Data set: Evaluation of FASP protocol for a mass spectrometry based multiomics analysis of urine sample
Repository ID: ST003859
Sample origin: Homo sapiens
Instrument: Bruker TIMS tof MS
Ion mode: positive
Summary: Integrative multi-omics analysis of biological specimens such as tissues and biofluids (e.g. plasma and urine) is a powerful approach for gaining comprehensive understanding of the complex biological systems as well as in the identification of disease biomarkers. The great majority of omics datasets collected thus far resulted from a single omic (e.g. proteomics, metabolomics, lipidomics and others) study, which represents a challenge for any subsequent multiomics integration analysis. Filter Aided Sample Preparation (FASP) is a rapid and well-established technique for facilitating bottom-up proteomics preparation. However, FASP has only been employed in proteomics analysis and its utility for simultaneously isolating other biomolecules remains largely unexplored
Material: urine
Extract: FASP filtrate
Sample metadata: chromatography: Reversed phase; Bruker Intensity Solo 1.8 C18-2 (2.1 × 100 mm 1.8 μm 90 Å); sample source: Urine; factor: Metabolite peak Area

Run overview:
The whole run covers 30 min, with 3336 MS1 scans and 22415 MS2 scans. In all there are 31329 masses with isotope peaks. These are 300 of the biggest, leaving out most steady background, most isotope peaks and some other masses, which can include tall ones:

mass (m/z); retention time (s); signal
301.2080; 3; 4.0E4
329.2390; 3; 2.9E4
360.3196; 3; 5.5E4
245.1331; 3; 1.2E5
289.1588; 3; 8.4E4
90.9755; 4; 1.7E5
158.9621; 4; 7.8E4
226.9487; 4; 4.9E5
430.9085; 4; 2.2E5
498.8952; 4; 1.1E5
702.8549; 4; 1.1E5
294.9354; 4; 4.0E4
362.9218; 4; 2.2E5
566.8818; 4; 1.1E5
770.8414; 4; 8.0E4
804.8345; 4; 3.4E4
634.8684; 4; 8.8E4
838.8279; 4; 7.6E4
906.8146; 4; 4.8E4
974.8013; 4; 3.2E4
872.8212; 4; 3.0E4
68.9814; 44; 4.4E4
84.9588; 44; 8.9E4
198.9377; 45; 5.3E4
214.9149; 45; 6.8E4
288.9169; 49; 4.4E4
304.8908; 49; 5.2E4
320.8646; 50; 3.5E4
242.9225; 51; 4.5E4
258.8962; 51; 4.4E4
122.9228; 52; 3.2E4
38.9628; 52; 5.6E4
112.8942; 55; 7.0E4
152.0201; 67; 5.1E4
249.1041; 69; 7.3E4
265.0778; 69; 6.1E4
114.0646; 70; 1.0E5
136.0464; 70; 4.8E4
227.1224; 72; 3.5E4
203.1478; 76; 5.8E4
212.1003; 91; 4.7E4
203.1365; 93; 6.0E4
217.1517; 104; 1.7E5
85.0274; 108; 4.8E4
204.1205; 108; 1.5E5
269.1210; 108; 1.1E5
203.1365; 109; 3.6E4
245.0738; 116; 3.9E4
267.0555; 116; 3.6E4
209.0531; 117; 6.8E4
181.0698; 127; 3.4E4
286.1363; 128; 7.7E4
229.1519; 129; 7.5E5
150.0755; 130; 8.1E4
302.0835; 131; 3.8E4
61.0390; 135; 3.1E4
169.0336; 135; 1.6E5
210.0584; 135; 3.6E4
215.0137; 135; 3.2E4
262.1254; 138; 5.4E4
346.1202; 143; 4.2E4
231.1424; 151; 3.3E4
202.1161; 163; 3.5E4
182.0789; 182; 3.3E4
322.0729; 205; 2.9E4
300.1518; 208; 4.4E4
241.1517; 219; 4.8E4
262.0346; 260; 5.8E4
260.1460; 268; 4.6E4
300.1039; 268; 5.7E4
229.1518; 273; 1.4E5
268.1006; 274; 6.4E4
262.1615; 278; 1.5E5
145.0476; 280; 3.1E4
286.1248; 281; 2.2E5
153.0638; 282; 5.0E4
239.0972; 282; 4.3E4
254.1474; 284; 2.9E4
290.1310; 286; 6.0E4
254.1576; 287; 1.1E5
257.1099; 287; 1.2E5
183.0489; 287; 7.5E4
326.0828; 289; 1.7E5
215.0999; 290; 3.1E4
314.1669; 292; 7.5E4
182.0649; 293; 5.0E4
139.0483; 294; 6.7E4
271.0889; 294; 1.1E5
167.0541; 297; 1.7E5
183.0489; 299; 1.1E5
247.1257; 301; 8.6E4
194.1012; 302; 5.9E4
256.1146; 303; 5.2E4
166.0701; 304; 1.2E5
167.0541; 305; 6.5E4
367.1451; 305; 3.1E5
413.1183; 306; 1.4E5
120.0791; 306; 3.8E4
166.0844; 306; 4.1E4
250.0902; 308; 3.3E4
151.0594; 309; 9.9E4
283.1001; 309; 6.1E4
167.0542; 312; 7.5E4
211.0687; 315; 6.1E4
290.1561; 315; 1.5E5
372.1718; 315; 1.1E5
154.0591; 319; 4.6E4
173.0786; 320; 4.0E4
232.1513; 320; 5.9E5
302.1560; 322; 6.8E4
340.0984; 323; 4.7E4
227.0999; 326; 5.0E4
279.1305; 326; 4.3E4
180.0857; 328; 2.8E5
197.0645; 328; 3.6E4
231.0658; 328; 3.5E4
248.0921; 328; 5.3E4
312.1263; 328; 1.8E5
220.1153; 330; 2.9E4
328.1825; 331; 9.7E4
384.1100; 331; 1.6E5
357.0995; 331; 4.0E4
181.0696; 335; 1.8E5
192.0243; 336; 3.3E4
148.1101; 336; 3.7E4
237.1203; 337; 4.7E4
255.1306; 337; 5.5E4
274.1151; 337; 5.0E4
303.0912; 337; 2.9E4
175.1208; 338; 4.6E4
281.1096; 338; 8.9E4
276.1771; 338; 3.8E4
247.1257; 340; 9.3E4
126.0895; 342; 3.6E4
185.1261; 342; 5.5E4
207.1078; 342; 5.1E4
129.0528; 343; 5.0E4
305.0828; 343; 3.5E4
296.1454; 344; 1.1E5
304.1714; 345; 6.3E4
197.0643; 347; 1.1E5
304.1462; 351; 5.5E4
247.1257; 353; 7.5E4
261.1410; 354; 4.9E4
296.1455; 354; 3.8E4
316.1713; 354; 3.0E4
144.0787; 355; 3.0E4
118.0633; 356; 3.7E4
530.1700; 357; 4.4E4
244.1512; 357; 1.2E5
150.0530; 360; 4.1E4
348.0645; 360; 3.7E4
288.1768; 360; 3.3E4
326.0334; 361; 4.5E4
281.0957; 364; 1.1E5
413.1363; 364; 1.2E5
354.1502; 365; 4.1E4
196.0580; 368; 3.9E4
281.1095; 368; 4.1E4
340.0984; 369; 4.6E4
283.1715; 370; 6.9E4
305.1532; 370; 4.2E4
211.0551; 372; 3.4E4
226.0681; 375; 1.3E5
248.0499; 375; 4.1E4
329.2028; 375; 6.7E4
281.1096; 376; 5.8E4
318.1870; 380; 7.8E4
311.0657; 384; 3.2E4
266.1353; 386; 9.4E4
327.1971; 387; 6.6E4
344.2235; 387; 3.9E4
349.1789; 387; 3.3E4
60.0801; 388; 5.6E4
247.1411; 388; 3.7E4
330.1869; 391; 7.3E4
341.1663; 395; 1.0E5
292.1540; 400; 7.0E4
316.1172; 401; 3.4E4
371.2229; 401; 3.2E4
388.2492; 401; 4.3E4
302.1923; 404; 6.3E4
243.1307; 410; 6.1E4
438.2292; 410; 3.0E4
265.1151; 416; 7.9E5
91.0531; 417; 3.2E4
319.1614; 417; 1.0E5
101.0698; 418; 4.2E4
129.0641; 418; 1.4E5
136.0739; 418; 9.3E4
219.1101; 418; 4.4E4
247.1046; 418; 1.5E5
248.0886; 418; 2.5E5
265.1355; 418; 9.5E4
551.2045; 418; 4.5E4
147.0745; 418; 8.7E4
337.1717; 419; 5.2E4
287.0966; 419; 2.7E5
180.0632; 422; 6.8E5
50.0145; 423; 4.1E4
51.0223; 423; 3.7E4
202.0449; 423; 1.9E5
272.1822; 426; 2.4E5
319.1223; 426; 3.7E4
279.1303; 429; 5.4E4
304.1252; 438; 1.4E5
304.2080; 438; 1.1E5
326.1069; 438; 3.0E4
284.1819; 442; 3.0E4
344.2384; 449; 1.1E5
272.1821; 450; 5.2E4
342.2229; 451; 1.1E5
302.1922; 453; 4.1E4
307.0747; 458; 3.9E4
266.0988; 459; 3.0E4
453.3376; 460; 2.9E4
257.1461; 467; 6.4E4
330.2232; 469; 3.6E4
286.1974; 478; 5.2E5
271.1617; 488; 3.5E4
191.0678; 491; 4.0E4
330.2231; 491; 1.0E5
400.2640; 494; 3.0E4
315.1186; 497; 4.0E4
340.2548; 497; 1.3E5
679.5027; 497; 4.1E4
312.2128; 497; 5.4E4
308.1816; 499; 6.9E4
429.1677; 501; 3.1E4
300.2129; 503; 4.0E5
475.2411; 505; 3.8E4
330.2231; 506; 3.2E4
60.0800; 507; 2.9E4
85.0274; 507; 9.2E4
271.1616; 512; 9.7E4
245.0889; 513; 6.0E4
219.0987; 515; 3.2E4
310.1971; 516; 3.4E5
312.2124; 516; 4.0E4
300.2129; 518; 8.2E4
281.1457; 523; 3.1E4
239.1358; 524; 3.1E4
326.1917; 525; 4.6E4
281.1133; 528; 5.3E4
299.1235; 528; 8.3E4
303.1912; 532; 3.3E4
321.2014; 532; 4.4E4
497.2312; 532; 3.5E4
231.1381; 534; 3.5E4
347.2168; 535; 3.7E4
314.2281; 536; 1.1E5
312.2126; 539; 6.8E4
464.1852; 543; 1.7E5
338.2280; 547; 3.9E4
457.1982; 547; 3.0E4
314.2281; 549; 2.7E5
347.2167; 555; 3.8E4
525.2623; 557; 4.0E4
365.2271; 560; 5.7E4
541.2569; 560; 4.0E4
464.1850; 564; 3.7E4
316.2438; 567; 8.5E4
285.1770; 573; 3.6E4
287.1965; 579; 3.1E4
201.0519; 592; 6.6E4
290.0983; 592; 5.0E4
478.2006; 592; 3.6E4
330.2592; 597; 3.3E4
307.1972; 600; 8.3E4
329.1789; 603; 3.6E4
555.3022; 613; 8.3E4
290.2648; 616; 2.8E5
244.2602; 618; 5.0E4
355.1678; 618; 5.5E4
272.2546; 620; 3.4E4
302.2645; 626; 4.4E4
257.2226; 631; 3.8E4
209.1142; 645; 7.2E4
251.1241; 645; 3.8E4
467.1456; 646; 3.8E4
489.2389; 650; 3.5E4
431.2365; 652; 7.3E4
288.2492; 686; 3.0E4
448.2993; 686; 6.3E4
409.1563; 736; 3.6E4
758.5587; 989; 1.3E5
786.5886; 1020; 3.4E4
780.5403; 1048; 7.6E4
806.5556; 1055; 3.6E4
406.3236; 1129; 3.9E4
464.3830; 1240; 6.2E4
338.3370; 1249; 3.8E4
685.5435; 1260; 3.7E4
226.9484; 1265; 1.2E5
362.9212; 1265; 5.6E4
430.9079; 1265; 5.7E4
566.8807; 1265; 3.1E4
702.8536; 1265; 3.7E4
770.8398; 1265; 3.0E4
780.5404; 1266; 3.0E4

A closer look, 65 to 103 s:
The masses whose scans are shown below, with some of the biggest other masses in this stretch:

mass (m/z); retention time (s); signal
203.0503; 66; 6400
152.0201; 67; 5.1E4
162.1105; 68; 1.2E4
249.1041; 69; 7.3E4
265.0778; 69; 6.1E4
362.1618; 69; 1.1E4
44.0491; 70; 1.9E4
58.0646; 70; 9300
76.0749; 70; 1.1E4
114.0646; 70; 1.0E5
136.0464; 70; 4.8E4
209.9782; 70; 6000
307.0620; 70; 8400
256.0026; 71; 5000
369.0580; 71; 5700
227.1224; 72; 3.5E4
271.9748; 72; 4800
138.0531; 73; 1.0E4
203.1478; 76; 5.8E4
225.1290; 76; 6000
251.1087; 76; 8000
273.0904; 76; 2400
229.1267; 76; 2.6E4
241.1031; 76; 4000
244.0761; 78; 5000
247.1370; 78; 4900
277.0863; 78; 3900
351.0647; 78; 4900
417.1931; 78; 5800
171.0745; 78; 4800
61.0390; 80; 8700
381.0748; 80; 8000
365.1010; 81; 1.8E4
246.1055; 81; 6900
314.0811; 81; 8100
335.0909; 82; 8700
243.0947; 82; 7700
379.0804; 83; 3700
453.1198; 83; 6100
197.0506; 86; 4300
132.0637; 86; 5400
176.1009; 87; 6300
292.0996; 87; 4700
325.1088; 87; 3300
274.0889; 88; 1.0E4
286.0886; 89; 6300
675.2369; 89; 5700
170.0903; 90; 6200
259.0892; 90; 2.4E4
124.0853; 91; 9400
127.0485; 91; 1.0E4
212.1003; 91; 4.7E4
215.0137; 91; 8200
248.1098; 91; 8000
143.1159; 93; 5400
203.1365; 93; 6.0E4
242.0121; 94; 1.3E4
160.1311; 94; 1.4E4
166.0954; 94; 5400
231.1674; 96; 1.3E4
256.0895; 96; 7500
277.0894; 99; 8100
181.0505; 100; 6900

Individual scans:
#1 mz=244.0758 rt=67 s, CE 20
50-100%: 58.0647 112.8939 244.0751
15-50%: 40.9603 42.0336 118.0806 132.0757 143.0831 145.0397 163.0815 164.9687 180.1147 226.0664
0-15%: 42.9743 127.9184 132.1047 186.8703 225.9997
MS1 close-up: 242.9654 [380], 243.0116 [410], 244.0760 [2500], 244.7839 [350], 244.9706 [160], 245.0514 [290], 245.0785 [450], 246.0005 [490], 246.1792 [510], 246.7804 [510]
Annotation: Mass differences fit H2O to 226.0664. Low-mass fragments fit 58.0647 C3H8N+, 42.0336 C2H4N+.

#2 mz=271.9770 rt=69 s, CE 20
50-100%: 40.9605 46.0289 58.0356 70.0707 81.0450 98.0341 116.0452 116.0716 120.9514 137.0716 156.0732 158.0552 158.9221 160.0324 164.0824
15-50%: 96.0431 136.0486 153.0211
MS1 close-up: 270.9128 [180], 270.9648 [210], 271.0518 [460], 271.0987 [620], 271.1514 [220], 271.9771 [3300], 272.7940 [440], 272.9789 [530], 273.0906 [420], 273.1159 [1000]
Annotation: Unknown.

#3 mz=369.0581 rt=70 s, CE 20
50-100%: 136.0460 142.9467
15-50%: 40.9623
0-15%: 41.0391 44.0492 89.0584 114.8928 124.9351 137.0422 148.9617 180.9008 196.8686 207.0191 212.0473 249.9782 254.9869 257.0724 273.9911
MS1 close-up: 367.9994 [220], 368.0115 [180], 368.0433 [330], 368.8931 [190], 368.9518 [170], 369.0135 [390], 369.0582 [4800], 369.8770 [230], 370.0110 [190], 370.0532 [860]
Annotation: Low-mass fragments fit 89.0584 C4H9O2+, 44.0492 C2H6N+, 41.0391 C3H5+.

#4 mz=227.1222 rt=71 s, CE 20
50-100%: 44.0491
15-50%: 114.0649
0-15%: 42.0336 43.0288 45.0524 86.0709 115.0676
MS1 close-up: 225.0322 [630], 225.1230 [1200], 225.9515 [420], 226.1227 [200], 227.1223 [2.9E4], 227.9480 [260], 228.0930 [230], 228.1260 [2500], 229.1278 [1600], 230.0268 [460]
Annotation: Best ion formula, uncertain: C8H15N6O2+. (p = 0.86).
Peak assignments: 44.0491 = C2H6N+ | 114.0649 = C4H8N3O+

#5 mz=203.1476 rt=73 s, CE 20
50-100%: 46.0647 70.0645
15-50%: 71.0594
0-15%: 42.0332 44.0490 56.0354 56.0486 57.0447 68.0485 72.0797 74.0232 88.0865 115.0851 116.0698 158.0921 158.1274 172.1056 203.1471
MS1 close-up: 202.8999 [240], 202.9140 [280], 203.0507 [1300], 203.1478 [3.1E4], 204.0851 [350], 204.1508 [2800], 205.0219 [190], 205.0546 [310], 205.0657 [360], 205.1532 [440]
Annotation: C8H19N4O2+; most likely C8H18N4O2 as [M+H]+. No structure assigned. (p = 0.95).
Candidates for C8H18N4O2 [M+H]+, with the chance of each: CN(C)NC=NC(CCCN)C(=O)O: 7% | N,N-dimethylarginine, [H]N=C(NCCCC(N)C(=O)O)N(C)C: 5% | not listed: 88%
Peak assignments: 44.0490 = C2H6N+ | 46.0647 = C2H8N+ | 70.0645 = C4H8N+ | 71.0594 = C3H7N2+ | 72.0797 = C4H10N+ | 116.0698 = C5H10NO2+ (C3H9N3 lost) | 158.1274 = C7H16N3O+ (CH3NO lost) | 203.1471 = C8H19N4O2+ (precursor)

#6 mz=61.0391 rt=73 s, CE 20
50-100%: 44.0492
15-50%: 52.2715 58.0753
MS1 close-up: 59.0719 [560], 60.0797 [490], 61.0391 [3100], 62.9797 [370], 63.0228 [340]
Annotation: Composition CH5N2O+; not identified further. A better scan would help confirm this. Much of the strong signal is not assigned to this ion.

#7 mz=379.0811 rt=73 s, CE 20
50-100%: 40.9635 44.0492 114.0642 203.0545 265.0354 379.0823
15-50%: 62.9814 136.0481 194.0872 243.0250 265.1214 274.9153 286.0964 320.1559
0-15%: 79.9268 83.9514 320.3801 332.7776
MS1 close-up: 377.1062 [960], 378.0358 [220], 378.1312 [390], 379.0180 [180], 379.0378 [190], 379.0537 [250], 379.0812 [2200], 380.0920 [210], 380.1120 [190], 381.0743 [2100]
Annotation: Low-mass fragments fit 44.0492 C2H6N+.

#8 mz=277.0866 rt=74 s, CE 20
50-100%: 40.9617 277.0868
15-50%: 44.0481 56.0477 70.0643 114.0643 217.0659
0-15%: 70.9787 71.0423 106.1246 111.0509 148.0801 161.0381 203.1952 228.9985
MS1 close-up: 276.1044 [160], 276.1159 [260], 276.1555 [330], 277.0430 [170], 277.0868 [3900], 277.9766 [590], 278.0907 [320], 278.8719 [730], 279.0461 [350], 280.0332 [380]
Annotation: Mass differences fit C2H4O2 to 217.0659. Low-mass fragments fit 70.0643 C4H8N+, 56.0477 C3H6N+, 44.0481 C2H6N+. Possible markers: 70.0643 (proline immonium).

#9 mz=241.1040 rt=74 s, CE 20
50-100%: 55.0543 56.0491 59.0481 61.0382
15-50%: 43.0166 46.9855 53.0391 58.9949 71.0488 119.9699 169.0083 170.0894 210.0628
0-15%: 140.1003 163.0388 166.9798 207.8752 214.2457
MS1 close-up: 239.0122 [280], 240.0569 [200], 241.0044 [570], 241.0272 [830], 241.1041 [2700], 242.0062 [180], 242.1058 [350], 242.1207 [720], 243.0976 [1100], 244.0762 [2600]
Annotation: Elutes with scan 5, and together they fit one molecule, C8H18N4O2, as [M+H]+ there and [M+K]+ here. The ion is then C8H18KN4O2+.
Peak assignments: 43.0166 = C2H3O+ | 53.0391 = C4H5+ | 55.0543 = C4H7+ | 56.0491 = C3H6N+ | 59.0481 = C3H7O+ | 71.0488 = C4H7O+ | 210.0628 = C7H13KN3O2+ (CH5N lost)

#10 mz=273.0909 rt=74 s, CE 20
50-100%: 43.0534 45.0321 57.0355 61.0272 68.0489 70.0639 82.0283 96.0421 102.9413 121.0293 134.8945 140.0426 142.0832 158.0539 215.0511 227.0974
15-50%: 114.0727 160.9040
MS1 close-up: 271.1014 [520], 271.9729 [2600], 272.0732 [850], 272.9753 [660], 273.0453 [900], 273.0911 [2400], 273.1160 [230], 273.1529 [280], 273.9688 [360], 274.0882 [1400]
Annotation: Low-mass fragments fit 70.0639 C4H8N+, 61.0272 C2H5O2+, 45.0321 C2H5O+, 43.0534 C3H7+. Possible markers: 70.0639 (proline immonium).

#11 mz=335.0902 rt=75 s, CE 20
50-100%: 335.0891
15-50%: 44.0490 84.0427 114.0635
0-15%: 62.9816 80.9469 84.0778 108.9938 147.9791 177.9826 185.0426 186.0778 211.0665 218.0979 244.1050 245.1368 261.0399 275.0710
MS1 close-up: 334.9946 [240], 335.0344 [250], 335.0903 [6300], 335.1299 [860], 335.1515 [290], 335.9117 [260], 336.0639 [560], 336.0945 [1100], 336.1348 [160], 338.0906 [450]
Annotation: Mass differences fit C2H4O2 to 275.0710. Low-mass fragments fit 44.0490 C2H6N+.

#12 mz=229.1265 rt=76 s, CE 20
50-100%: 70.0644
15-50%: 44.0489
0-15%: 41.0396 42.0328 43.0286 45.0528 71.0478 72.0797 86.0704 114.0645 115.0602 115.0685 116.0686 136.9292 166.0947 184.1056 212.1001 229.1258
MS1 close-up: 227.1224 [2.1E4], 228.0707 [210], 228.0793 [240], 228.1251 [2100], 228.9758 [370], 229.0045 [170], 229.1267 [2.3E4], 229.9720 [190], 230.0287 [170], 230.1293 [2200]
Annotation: C9H17N4O3+; most likely C9H16N4O3 as [M+H]+. No structure assigned. (p = 0.98). Class: Carboxylic acids and derivatives.
Candidates for C9H16N4O3 [M+H]+, with the chance of each: CC1NC(=NCCCC(N)C(=O)O)N=C1O: 23% | CN1CC(=O)NC1=NCCCC(N)C(=O)O (in silico): 5% | CC1N=C(NC(CCCN)C(=O)O)NC1=O: 4% | not listed: 68%
Peak assignments: 44.0489 = C2H6N+ | 70.0644 = C4H8N+ | 114.0645 = C4H8N3O+ | 166.0947 = C8H12N3O+ (CH5NO2 lost) | 229.1258 = C9H17N4O3+ (precursor)

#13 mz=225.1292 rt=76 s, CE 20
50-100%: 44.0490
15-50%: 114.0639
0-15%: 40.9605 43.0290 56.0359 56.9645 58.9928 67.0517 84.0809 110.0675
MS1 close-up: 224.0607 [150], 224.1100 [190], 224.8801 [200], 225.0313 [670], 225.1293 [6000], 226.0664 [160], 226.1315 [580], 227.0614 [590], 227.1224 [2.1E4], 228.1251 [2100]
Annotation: Elutes with scan 5, and together they fit one molecule, C8H18N4O2, as [M+H]+ there and [M+Na]+ here. So this ion is probably C8H18N4NaO2+.
Peak assignments: 44.0490 = C2H6N+

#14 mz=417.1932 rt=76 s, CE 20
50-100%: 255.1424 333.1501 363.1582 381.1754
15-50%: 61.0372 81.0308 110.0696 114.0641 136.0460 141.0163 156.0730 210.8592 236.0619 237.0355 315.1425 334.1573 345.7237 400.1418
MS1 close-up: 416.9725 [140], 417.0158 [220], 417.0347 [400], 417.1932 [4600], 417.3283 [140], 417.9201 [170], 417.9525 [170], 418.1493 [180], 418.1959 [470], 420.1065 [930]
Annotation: Mass differences fit 2 H2O to 381.1754, C6H10O5 to 255.1424.

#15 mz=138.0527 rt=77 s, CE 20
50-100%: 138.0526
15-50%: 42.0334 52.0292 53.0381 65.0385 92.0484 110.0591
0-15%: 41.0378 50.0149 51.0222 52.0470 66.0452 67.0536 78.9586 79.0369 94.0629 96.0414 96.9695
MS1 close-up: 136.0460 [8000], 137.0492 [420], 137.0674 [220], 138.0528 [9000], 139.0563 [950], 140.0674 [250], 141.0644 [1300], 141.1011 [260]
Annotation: Composition C7H8NO2+; not identified further. (p = 1.00).
Peak assignments: 41.0378 = C3H5+ (C4H3NO2 lost) | 42.0334 = C2H4N+ (C5H4O2 lost) | 51.0222 = C4H3+ (C3H5NO2 lost) | 53.0381 = C4H5+ (C3H3NO2 lost) | 65.0385 = C5H5+ (C2H3NO2 lost) | 67.0536 = C5H7+ (C2HNO2 lost) | 92.0484 = C6H6N+ (CH2O2 lost) | 94.0629 = C6H8N+ (CO2 lost) | 110.0591 = C6H8NO+ (CO lost) | 138.0526 = C7H8NO2+ (precursor)

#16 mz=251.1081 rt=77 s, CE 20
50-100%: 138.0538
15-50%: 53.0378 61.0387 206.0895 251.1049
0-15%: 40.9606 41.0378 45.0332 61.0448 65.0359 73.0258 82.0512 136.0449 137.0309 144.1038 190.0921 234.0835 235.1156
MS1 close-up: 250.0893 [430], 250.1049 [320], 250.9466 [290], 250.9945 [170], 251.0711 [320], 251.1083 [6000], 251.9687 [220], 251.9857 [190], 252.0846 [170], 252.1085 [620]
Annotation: Comes out with scan 12, and the two masses fit one molecule, C9H16N4O3, as [M+H]+ there and [M+Na]+ here. The ion is then C9H16N4NaO3+.
Peak assignments: 41.0378 = C3H5+ | 45.0332 = C2H5O+ | 137.0309 = C4H6N2NaO2+ | 138.0538 = C7H8NO2+ | 190.0921 = C8H13N3NaO+ (CH3NO2 lost) | 206.0895 = C8H13N3NaO2+ (CH3NO lost) | 234.0835 = C9H13N3NaO3+ (NH3 lost)

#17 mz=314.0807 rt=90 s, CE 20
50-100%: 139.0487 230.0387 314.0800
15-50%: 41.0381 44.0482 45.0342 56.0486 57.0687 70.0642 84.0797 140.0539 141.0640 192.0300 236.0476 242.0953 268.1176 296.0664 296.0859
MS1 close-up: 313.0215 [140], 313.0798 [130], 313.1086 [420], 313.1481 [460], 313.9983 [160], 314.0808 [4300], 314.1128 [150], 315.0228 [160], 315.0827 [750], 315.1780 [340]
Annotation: Best ion formula, uncertain: C11H17NNaO8+. This ion alone may not settle the call. (p = 0.72).
Peak assignments: 41.0381 = C3H5+ | 44.0482 = C2H6N+ | 45.0342 = C2H5O+ | 56.0486 = C3H6N+ | 57.0687 = C4H9+ | 70.0642 = C4H8N+ | 84.0797 = C5H10N+ | 192.0300 = C9H6NO4+ | 314.0800 = C11H17NNaO8+ (precursor)

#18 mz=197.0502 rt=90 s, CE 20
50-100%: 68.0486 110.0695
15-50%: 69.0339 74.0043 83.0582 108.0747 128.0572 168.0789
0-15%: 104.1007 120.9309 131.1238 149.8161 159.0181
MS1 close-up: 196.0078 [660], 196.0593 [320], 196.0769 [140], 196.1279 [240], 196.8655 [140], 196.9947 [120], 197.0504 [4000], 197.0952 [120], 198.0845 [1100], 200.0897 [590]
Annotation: Tentative formulas, best first: C7H9N4OS+, score 0.10.

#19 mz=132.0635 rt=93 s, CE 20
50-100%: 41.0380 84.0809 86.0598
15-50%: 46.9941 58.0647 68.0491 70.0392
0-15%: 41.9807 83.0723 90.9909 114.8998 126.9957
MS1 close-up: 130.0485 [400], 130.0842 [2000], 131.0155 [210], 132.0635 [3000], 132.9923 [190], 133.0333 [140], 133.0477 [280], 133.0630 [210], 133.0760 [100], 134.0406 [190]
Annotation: C5H10NO3+; most likely C5H9NO3 as [M+H]+. No structure assigned. (p = 0.87). Class: Carboxylic acids and derivatives.
Candidates for C5H9NO3 [M+H]+, with the chance of each: 4-hydroxyproline, O=C(O)C1CC(O)CN1: 43% | not listed: 57%
Peak assignments: 41.0380 = C3H5+ (C2H5NO3 lost) | 58.0647 = C3H8N+ (C2H2O3 lost) | 68.0491 = C4H6N+ (CH2O2 + H2O lost) | 86.0598 = C4H8NO+ (CH2O2 lost)

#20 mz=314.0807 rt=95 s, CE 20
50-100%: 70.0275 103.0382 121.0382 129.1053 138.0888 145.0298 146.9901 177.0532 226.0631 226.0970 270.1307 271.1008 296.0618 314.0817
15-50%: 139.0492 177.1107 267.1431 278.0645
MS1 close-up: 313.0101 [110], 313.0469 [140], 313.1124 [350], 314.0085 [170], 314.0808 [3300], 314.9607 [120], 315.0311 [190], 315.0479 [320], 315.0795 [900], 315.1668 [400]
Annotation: Low-mass fragments fit 103.0382 C4H7O3+, 70.0275 C3H4NO+.

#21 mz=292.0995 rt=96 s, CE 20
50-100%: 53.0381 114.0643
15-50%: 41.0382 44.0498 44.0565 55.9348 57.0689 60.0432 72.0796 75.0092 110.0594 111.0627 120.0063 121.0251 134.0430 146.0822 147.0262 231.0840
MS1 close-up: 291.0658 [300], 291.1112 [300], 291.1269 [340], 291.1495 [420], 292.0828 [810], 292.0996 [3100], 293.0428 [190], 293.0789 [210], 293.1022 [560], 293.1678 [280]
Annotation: Best ion formula, uncertain: C11H18NO8+. A better scan would help confirm this. (p = 0.83).
Candidates, with the chance of each: 5-N-Acetyl-2-deoxy-2,3-didehydro-neuraminic acid, CC(=O)NC1C(O)C=C(C(=O)O)OC1C(O)C(O)CO as [M+H]+: 33% | N-acetylneuraminate, CC(=O)NC1C(O)CC(O)(C(=O)O)OC1C(O)C(O)CO as [M+H-H2O]+: 5% | CC(=O)NC(C(O)C(O)CO)C1OC(O)(C(=O)O)CC1O as [M+H-H2O]+: 3% | not listed: 59%
Peak assignments: 41.0382 = C3H5+ | 44.0498 = C2H6N+ | 53.0381 = C4H5+ | 57.0689 = C4H9+ | 60.0432 = C2H6NO+ | 72.0796 = C4H10N+ | 110.0594 = C6H8NO+ | 134.0430 = C4H8NO4+ | 146.0822 = C6H12NO3+ | 147.0262 = C5H7O5+ | 231.0840 = C10H15O6+ (CH3NO2 lost)

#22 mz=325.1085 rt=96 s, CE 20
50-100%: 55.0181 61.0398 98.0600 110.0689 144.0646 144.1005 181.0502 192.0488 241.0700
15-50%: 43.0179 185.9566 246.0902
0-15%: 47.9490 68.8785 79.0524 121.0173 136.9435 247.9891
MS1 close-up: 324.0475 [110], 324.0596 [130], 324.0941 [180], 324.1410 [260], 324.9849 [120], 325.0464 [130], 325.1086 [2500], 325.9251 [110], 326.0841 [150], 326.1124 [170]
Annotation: Best ion formula, uncertain: C12H21O10+. A better scan would help confirm this. Much of the strong signal is not assigned to this ion.

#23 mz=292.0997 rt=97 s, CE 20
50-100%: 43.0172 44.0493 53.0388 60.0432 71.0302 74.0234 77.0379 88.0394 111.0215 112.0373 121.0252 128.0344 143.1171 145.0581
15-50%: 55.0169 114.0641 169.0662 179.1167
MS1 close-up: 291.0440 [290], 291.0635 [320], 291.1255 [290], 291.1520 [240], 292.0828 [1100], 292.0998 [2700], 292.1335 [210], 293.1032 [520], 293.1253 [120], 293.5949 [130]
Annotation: Composition C11H18NO8+; not identified further. Possibly formed in the source. (p = 0.92).
Peak assignments: 43.0172 = C2H3O+ | 44.0493 = C2H6N+ | 53.0388 = C4H5+ | 55.0169 = C3H3O+ | 60.0432 = C2H6NO+ | 74.0234 = C2H4NO2+ | 77.0379 = C6H5+ | 88.0394 = C3H6NO2+ | 112.0373 = C5H6NO2+ | 128.0344 = C5H6NO3+

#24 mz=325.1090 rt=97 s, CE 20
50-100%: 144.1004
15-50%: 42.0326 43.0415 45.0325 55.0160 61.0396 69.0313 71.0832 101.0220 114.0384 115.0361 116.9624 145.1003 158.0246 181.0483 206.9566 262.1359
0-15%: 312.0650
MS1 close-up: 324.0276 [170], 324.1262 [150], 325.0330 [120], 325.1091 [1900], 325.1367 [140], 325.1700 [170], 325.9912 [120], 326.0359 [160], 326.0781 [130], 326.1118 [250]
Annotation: Best ion formula, uncertain: C12H21O10+. A better scan would help confirm this. Much of the strong signal is not assigned to this ion.

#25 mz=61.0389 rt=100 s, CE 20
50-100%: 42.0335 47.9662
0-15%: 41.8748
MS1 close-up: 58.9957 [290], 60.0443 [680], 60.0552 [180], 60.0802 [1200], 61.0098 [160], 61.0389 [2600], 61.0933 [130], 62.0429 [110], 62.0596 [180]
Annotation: Best ion formula, uncertain: CH5N2O+. A better scan would help confirm this. Much of the strong signal is not assigned to this ion.

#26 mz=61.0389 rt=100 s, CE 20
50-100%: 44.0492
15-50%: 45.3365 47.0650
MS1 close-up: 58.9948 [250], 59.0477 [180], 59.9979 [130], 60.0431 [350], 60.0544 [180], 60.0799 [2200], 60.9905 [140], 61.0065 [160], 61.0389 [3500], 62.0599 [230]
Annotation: Composition CH5N2O+; not identified further. A better scan would help confirm this. Much of the strong signal is not assigned to this ion.

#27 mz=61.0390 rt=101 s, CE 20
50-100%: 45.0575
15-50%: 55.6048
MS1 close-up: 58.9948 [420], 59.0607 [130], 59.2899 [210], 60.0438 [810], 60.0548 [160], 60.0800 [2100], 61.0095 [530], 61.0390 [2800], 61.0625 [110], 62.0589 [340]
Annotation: Best ion formula, uncertain: CH5N2O+. A better scan would help confirm this. Much of the strong signal is not assigned to this ion.

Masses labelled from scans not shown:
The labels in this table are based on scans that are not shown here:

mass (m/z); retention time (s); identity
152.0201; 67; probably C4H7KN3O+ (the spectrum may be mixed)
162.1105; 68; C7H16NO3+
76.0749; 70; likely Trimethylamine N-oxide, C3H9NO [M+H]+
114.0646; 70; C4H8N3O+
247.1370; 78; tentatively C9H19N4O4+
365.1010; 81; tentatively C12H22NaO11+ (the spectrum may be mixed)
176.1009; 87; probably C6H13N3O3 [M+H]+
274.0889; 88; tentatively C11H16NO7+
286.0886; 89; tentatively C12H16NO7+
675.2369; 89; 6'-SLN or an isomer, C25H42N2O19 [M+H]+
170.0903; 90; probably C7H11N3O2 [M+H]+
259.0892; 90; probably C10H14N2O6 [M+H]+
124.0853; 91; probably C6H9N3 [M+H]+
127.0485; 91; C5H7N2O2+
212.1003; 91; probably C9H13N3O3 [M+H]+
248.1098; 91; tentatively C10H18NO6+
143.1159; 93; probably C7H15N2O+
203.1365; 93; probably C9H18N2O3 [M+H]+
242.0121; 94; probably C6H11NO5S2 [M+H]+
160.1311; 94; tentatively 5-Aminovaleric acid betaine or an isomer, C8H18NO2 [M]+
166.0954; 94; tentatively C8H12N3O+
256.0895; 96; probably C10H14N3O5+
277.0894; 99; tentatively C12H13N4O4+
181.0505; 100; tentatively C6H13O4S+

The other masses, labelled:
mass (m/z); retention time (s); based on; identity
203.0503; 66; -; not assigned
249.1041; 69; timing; probably [2M+Na]+ of the molecule that gives 114.0646 (C4H7N3O)
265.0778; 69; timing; probably [2M+K]+ of the molecule that gives 114.0646 (C4H7N3O)
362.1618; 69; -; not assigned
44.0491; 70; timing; probably an in-source fragment of the molecule that gives 227.1224 (tentatively C8H15N6O2+)
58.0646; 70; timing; probably [M+H-H2O]+ of the molecule that gives 76.0749 (likely Trimethylamine N-oxide)
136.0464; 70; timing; probably [M+Na]+ of the molecule that gives 114.0646 (C4H7N3O)
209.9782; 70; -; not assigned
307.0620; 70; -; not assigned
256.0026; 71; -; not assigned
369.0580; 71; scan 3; not assigned
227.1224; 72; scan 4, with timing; probably [2M+H]+ of the molecule that gives 114.0646 (C4H7N3O)
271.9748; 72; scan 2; not assigned
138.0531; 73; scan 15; C7H8NO2+
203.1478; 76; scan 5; probably C8H18N4O2 [M+H]+
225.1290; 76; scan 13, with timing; probably [M+Na]+ of the molecule that gives 203.1478 (C8H18N4O2)
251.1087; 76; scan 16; probably C9H16N4O3 [M+Na]+
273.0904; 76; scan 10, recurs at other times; not assigned (perhaps background, or a peak's tail)
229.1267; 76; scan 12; probably C9H16N4O3 [M+H]+
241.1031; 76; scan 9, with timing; probably [M+K]+ of the molecule that gives 203.1478 (C8H18N4O2)
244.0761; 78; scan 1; not assigned
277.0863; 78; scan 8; not assigned
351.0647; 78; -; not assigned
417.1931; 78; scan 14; not assigned
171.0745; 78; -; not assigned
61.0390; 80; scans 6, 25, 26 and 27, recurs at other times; probably CH5N2O+ (the spectrum may be mixed) (perhaps background, or a peak's tail)
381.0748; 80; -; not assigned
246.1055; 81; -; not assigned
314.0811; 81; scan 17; tentatively C11H17NNaO8+
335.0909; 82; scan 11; not assigned
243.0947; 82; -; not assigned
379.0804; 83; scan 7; not assigned
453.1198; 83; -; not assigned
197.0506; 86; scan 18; not assigned
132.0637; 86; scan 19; probably C5H9NO3 [M+H]+
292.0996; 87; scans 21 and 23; tentatively C11H18NO8+
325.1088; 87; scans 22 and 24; tentatively C12H21O10+ (the spectrum may be mixed)
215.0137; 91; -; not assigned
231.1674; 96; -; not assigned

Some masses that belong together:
- At 70 s, 2 masses probably come from one molecule, likely Trimethylamine N-oxide (C3H9NO): 76.0749 [M+H]+ and 58.0646 [M+H-H2O]+.
- At 70 s, 5 masses probably come from one molecule, C4H7N3O: 114.0646 [M+H]+, 136.0464 [M+Na]+, 227.1224 [2M+H]+, 249.1041 [2M+Na]+ and 265.0778 [2M+K]+.
- At 76 s, 3 masses probably come from one molecule, C8H18N4O2: 203.1478 [M+H]+, 225.1290 [M+Na]+ and 241.1031 [M+K]+.